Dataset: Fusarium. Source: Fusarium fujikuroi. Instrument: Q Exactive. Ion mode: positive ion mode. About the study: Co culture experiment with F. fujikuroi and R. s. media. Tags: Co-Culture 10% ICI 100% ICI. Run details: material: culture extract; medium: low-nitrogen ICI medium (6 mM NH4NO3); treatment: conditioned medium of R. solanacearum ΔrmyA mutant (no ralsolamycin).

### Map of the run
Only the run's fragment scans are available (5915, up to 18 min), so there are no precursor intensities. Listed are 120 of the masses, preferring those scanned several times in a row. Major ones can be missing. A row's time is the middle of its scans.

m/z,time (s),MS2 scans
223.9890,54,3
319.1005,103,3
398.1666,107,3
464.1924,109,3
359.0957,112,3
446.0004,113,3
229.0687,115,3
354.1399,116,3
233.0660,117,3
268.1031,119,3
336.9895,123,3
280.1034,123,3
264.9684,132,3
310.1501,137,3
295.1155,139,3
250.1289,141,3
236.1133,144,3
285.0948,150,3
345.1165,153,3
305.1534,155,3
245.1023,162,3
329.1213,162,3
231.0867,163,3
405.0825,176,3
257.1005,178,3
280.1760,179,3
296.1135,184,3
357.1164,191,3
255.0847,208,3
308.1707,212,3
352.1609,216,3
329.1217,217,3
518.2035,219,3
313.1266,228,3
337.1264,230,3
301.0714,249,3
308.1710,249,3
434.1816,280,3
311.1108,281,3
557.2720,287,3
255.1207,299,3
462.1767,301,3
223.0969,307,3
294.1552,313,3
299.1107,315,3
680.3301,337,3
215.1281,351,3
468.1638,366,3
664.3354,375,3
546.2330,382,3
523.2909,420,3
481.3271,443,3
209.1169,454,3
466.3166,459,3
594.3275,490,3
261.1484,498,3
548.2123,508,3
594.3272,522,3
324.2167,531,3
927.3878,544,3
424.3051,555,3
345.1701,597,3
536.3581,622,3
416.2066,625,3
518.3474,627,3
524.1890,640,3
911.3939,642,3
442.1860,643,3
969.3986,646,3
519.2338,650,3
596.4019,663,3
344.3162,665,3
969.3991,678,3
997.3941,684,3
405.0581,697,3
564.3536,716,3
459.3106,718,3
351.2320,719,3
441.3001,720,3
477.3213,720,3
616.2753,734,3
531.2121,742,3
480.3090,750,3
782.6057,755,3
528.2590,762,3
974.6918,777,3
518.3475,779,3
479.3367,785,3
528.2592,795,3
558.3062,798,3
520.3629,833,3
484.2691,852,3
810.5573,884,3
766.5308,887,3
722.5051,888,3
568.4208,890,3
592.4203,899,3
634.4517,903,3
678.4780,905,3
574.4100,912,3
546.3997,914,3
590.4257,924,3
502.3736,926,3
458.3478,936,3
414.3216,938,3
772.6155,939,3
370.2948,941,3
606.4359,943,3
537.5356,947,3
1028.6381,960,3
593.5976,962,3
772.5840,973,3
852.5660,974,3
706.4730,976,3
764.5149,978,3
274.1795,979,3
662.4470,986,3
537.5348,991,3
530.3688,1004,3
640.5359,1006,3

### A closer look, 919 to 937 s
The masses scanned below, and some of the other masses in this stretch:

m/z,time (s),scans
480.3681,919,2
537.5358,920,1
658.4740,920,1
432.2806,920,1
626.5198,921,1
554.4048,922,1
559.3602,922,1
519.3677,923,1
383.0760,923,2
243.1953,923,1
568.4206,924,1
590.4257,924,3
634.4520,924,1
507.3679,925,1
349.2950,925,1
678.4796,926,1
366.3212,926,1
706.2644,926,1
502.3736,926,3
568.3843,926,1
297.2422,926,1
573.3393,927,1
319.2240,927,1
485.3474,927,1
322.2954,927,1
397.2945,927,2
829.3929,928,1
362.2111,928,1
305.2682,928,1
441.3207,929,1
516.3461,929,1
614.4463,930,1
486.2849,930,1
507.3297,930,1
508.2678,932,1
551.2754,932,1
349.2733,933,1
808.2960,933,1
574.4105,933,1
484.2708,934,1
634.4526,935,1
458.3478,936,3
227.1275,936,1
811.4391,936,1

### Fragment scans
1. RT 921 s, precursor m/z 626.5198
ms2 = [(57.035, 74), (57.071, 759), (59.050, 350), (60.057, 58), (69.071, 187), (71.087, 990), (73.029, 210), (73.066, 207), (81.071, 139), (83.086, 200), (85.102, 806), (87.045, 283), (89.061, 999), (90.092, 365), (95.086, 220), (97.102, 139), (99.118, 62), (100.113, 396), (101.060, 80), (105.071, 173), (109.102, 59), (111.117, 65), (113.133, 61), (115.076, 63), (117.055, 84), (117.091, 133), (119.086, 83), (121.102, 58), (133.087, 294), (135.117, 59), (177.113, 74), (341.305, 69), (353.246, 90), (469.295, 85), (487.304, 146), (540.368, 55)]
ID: Composition C33H72NO9+; not identified further. Confidence 0.96.

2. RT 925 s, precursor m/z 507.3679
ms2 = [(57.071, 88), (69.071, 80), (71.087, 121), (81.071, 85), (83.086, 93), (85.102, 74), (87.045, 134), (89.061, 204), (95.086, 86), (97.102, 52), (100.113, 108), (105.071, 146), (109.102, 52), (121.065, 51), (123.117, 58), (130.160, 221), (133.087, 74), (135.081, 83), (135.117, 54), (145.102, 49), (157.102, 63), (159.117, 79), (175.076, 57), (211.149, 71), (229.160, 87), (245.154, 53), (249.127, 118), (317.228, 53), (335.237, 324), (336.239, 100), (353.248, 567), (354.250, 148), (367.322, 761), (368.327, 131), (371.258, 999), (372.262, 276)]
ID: Ion C30H51O6+, likely [M+H]+ of C30H50O6; structure open.

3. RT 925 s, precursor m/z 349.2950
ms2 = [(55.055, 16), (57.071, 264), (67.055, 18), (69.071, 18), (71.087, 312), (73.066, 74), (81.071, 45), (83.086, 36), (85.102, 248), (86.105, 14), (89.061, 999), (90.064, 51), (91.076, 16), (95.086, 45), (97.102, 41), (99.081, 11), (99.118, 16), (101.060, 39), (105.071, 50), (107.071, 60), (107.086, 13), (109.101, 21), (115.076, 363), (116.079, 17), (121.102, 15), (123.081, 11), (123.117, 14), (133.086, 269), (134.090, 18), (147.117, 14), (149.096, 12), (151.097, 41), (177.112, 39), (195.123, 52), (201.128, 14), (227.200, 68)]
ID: [M+H]+ of C19H40O5; a weak lead is 2-[2-[2-(2-undecoxyethoxy)ethoxy]ethoxy]ethanol, CCCCCCCCCCCOCCOCCOCCOCCO or something close to it. Confidence 0.50.
Candidates for C19H40O5 [M+H]+, with the chance of each:
- 2-[2-[2-(2-undecoxyethoxy)ethoxy]ethoxy]ethanol, CCCCCCCCCCCOCCOCCOCCOCCO: 0.43
- not listed: 0.57

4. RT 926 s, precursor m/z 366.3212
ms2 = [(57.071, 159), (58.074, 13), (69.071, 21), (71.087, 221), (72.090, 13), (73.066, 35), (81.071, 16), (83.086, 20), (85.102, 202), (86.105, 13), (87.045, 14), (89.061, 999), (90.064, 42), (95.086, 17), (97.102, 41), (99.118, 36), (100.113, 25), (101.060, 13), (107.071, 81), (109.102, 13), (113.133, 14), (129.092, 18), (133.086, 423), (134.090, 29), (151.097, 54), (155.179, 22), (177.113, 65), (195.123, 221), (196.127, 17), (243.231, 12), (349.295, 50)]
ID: Elutes with scan 3, and the two masses fit one molecule, C19H40O5, as [M+H]+ there and [M+NH4]+ here. So this ion is probably C19H44NO5+.
Candidates for C19H40O5 [M+NH4]+, with the chance of each:
- 2-[2-[2-(2-undecoxyethoxy)ethoxy]ethoxy]ethanol, CCCCCCCCCCCOCCOCCOCCOCCO: 0.50
- 2-[2-[2-[2-(9-methyldecoxy)ethoxy]ethoxy]ethoxy]ethanol, CC(C)CCCCCCCCOCCOCCOCCOCCO: 0.04
- not listed: 0.46

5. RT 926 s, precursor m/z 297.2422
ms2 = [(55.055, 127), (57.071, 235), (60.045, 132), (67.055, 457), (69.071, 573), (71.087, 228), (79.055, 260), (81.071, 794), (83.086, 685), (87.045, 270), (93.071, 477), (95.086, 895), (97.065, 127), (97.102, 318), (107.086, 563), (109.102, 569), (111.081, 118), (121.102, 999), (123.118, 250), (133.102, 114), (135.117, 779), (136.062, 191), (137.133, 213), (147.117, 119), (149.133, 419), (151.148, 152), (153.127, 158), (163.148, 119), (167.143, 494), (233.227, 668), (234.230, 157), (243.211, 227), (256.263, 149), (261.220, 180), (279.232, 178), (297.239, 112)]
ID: Composition C18H33O3+; not identified further. Confidence 1.00.

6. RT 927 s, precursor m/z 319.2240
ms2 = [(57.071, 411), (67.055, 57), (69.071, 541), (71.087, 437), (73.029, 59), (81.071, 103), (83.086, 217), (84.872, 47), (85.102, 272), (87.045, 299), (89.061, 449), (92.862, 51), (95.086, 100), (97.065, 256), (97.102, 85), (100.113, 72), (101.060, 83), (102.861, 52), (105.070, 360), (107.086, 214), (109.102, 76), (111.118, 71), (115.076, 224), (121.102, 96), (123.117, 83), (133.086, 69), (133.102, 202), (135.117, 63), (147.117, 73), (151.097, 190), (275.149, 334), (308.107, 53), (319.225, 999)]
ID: Tentatively the lipid FA 18:2;O (C18H32O3, [M+Na]+). This ion alone may not settle the call. Confidence 0.52.

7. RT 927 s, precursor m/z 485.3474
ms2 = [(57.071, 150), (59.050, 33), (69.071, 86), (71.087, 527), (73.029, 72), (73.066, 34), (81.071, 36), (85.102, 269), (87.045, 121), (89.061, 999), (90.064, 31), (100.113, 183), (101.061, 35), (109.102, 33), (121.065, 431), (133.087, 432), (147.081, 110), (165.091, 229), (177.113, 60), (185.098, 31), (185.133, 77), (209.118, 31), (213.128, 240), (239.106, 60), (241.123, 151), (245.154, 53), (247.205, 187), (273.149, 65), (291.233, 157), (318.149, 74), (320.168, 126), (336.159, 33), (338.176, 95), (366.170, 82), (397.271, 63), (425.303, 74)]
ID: [M+H]+ of C27H48O7; a weak lead is CCCCCCCCCc1ccc(OCCOCCOCCOCCOCCOCCO)cc1 or something close to it. Confidence 0.52. Class: Phenol ethers.
Candidates for C27H48O7 [M+H]+, with the chance of each:
- CCCCCCCCCc1ccc(OCCOCCOCCOCCOCCOCCO)cc1: 0.32
- CCCCCCC(C)(C)c1ccc(OCCOCCOCCOCCOCCOCCO)cc1: 0.12
- CCC(C)CCC(CC)c1ccc(OCCOCCOCCOCCOCCOCCO)cc1: 0.04
- not listed: 0.52

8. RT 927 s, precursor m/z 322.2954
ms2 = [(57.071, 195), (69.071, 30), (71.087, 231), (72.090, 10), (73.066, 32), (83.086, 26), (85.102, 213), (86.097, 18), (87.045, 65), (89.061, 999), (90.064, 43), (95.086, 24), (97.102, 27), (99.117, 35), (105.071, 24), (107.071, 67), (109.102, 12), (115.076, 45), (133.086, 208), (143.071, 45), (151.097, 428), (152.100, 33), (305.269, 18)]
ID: [M+NH4]+ of C17H36O4; probably 2-[2-(2-undecoxyethoxy)ethoxy]ethanol, CCCCCCCCCCCOCCOCCOCCO or a near isomer. Confidence 0.71. Class: Organooxygen compounds.

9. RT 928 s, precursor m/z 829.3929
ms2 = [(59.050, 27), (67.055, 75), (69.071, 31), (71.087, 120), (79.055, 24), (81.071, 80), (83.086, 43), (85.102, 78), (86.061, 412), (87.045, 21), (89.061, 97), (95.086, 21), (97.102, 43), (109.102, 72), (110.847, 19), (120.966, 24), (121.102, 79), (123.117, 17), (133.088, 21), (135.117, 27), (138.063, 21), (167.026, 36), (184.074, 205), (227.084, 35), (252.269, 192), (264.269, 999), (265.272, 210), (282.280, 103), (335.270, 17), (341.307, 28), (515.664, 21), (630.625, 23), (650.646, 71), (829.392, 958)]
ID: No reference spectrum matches. No confident formula. By mass alone: 121.102 C9H13+, 89.061 C4H9O2+, 86.061 C4H8NO+, 85.102 C6H13+, 81.071 C6H9+.

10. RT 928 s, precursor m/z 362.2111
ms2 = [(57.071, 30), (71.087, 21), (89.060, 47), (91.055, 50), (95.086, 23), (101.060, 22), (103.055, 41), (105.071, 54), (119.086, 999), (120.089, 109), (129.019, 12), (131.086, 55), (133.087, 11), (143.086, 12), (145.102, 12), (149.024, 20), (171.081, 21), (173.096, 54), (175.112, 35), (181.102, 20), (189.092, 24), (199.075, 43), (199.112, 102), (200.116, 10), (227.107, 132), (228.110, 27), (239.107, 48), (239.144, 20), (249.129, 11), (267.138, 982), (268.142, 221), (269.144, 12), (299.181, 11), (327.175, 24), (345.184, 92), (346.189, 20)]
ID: Ion C24H28NO2+, likely [M+NH4]+ of C24H24O2; structure open. Confidence 0.96.

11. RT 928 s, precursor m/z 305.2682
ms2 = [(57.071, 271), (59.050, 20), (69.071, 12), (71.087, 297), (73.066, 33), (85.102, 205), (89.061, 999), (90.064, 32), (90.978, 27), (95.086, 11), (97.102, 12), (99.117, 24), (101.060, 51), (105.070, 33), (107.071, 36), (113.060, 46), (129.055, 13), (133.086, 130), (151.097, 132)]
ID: Appears at about the same time as scan 8, and together they fit one molecule, C17H36O4, as [M+NH4]+ there and [M+H]+ here. [M+H]+ of C17H36O4; probably 2-[2-(2-undecoxyethoxy)ethoxy]ethanol, CCCCCCCCCCCOCCOCCOCCO or a near isomer. Confidence 0.70.

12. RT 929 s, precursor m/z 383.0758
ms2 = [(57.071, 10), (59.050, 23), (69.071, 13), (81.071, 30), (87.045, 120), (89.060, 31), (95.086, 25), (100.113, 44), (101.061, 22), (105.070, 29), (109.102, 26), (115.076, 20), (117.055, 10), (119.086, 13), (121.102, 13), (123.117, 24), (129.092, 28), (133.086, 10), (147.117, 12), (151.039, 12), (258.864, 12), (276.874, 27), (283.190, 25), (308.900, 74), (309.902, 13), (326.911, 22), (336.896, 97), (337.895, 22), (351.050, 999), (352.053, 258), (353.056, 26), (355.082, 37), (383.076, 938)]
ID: Tentative composition C20H15O8+. Confidence 0.70.

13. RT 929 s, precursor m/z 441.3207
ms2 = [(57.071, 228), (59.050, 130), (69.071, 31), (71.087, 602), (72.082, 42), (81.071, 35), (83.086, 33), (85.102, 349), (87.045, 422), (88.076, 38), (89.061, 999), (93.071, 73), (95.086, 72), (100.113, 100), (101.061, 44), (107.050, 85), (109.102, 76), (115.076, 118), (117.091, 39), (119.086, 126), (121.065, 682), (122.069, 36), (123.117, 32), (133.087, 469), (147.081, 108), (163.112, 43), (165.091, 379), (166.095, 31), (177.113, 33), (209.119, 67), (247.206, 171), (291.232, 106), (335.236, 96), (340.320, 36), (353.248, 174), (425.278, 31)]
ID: [M+H]+ of C25H44O6; a weak lead is CCCCCCCCCc1ccc(OCCOCCOCCOCCOCCO)cc1 or something close to it. Confidence 0.52.
Candidates for C25H44O6 [M+H]+, with the chance of each:
- CCCCCCCCCc1ccc(OCCOCCOCCOCCOCCO)cc1: 0.41
- not listed: 0.59

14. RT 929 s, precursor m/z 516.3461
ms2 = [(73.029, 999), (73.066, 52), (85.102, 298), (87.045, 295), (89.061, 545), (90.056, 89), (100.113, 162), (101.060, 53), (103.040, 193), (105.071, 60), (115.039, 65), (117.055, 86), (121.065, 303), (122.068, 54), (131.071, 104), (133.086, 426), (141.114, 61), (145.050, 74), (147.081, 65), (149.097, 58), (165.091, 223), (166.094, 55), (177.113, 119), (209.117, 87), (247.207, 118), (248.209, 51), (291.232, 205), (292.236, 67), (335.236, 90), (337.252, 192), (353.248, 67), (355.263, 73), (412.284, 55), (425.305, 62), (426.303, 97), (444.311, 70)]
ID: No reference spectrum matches. No confident formula. By mass alone: 133.086 C6H13O3+, 121.065 C8H9O+, 89.061 C4H9O2+, 87.045 C4H7O2+, 85.102 C6H13+. Possible markers: 133.086 (polyethylene glycol unit), 89.061 (polyethylene glycol unit).

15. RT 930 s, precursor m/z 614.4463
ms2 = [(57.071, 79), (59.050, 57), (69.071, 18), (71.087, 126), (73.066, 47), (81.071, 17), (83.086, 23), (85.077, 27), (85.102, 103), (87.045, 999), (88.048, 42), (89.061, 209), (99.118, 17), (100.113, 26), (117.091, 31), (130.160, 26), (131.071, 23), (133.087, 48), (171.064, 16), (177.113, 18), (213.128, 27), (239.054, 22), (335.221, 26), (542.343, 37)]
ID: [M+NH4]+ of C30H60O11; a weak lead is CCCCCCCCCCOCCOCCOCCOCCOCCOCCOCCOCCOCCOC(C)=O or something close to it. Confidence 0.52.

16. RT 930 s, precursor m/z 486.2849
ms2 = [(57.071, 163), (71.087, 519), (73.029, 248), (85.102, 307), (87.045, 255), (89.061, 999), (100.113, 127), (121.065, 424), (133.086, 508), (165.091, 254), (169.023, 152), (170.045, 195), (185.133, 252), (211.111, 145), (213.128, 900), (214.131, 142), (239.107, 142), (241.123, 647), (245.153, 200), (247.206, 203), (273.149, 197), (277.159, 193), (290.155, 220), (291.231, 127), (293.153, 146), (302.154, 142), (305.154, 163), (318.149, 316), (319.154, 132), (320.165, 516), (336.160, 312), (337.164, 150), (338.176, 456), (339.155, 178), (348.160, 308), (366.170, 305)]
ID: Tentative composition C28H40NO6+. Confidence 0.65.

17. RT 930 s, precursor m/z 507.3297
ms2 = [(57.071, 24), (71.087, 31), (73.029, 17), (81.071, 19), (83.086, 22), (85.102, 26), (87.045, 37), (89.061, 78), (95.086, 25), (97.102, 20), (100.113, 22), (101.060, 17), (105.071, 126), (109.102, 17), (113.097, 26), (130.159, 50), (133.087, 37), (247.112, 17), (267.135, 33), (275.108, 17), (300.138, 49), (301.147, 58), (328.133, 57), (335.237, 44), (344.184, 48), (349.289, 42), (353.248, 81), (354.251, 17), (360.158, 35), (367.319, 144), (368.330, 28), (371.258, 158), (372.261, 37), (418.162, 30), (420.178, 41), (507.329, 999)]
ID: Elutes with scan 7, and the two masses fit one molecule, C27H48O7, as [M+H]+ there and [M+Na]+ here. That would make the ion C27H48NaO7+.

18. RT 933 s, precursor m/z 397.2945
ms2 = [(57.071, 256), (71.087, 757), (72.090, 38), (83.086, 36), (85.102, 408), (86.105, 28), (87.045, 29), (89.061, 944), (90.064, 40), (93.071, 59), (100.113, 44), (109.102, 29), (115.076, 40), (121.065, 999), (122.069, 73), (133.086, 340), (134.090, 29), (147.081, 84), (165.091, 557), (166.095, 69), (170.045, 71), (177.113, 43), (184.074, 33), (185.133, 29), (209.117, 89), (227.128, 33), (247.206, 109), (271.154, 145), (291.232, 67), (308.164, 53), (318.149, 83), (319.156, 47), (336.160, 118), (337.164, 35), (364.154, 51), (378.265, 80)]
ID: Ion C23H41O5+, likely [M+H]+ of C23H40O5; structure open. Confidence 0.96.
Candidates for C23H40O5 [M+H]+, with the chance of each:
- nonoxynol 4, CCCCCCCCCc1ccc(OCCOCCOCCOCCO)cc1: 0.47
- CCCCCCC(C)(C)c1ccc(OCCOCCOCCOCCO)cc1: 0.05
- not listed: 0.48

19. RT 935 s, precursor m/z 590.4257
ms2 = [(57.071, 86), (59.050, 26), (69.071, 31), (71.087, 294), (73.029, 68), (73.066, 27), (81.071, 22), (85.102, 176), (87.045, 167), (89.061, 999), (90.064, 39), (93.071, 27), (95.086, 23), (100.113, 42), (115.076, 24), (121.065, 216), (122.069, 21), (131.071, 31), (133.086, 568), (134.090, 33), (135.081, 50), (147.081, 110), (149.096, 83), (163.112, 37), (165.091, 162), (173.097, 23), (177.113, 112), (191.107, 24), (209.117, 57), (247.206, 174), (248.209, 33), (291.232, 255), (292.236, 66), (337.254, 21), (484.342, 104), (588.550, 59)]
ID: [M+NH4]+ of C31H56O9; a weak lead is CCCCCCCCCc1ccc(OCCOCCOCCOCCOCCOCCOCCOCCO)cc1 or something close to it. Confidence 0.53.
Candidates for C31H56O9 [M+NH4]+, with the chance of each:
- CCCCCCCCCc1ccc(OCCOCCOCCOCCOCCOCCOCCOCCO)cc1: 0.42
- CCCCCCC(C)(C)c1ccc(OCCOCCOCCOCCOCCOCCOCCOCCO)cc1: 0.07
- CCC(C)CCC(CC)c1ccc(OCCOCCOCCOCCOCCOCCOCCOCCO)cc1: 0.03
- not listed: 0.48

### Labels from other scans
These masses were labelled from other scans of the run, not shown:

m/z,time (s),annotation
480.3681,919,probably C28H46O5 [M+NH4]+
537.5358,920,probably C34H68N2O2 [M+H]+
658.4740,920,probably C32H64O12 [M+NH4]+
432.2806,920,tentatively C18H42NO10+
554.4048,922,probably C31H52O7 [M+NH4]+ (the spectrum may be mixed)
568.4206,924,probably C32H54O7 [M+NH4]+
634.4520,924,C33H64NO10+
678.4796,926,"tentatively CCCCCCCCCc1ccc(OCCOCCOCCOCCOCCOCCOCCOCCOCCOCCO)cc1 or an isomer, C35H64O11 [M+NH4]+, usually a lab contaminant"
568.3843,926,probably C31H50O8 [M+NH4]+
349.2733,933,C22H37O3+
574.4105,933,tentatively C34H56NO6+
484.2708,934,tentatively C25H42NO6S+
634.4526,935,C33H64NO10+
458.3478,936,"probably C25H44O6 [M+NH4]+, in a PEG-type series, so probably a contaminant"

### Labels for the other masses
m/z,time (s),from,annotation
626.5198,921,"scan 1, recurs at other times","C33H72NO9+ (perhaps background, or a peak's tail)"
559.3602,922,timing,probably [M+Na]+ of the molecule that gives 554.4048 (C31H52O7)
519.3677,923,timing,probably [M+H-H2O]+ of the molecule that gives 554.4048 (C31H52O7)
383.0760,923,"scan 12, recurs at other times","tentatively C20H15O8+ (perhaps background, or a peak's tail)"
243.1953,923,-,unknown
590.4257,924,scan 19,"tentatively CCCCCCCCCc1ccc(OCCOCCOCCOCCOCCOCCOCCOCCO)cc1 or an isomer, C31H56O9 [M+NH4]+, usually a lab contaminant"
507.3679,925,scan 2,probably C30H50O6 [M+H]+
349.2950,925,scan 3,"tentatively 2-[2-[2-(2-undecoxyethoxy)ethoxy]ethoxy]ethanol or an isomer, C19H40O5 [M+H]+, usually a lab contaminant"
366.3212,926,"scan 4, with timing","probably [M+NH4]+ of the molecule that gives 349.2950 (C19H40O5), usually a lab contaminant"
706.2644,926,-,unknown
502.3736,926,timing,"probably [M+NH4]+ of the molecule that gives 485.3474 (tentatively CCCCCCCCCc1ccc(OCCOCCOCCOCCOCCOCCO)cc1 or an isomer), usually a lab contaminant"
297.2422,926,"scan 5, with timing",probably [M+H]+ of the molecule that gives 319.2240 (tentatively FA 18:2;O)
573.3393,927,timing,probably [M+Na]+ of the molecule that gives 568.3843 (C31H50O8)
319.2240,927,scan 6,"tentatively FA 18:2;O, C18H32O3 [M+Na]+"
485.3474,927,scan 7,"tentatively CCCCCCCCCc1ccc(OCCOCCOCCOCCOCCOCCO)cc1 or an isomer, C27H48O7 [M+H]+, usually a lab contaminant"
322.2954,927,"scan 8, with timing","probably [M+NH4]+ of the molecule that gives 305.2682 (likely 2-[2-(2-undecoxyethoxy)ethoxy]ethanol or an isomer), usually a lab contaminant"
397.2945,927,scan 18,probably C23H40O5 [M+H]+
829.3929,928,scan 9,unknown
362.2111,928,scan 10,probably C24H24O2 [M+NH4]+
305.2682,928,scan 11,"likely 2-[2-(2-undecoxyethoxy)ethoxy]ethanol or an isomer, C17H36O4 [M+H]+, usually a lab contaminant"
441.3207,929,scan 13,"tentatively CCCCCCCCCc1ccc(OCCOCCOCCOCCOCCO)cc1 or an isomer, C25H44O6 [M+H]+, usually a lab contaminant"
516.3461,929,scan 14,unknown
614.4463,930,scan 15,"tentatively CCCCCCCCCCOCCOCCOCCOCCOCCOCCOCCOCCOCCOC(C)=O or an isomer, C30H60O11 [M+NH4]+, usually a lab contaminant"
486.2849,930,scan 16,tentatively C28H40NO6+
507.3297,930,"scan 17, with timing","probably [M+Na]+ of the molecule that gives 485.3474 (tentatively CCCCCCCCCc1ccc(OCCOCCOCCOCCOCCOCCO)cc1 or an isomer), usually a lab contaminant"
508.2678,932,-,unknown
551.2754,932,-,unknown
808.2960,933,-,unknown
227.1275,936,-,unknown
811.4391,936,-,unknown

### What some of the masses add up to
- At 922 s, 3 masses probably come from one molecule, C31H52O7: 554.4048 [M+NH4]+, 559.3602 [M+Na]+ and 519.3677 [M+H-H2O]+.
- At 925 s, 2 masses probably come from one molecule, tentatively 2-[2-[2-(2-undecoxyethoxy)ethoxy]ethoxy]ethanol or an isomer (C19H40O5), usually a lab contaminant: 349.2950 [M+H]+ and 366.3212 [M+NH4]+.
- At 926 s, 2 masses probably come from one molecule, C31H50O8: 568.3843 [M+NH4]+ and 573.3393 [M+Na]+.
- At 927 s, 2 masses probably come from one molecule, tentatively FA 18:2;O (C18H32O3): 319.2240 [M+Na]+ and 297.2422 [M+H]+.
- At 927 s, 3 masses probably come from one molecule, tentatively CCCCCCCCCc1ccc(OCCOCCOCCOCCOCCOCCO)cc1 or an isomer (C27H48O7), usually a lab contaminant: 485.3474 [M+H]+, 507.3297 [M+Na]+ and 502.3736 [M+NH4]+.
- At 928 s, 2 masses probably come from one molecule, likely 2-[2-(2-undecoxyethoxy)ethoxy]ethanol or an isomer (C17H36O4), usually a lab contaminant: 305.2682 [M+H]+ and 322.2954 [M+NH4]+.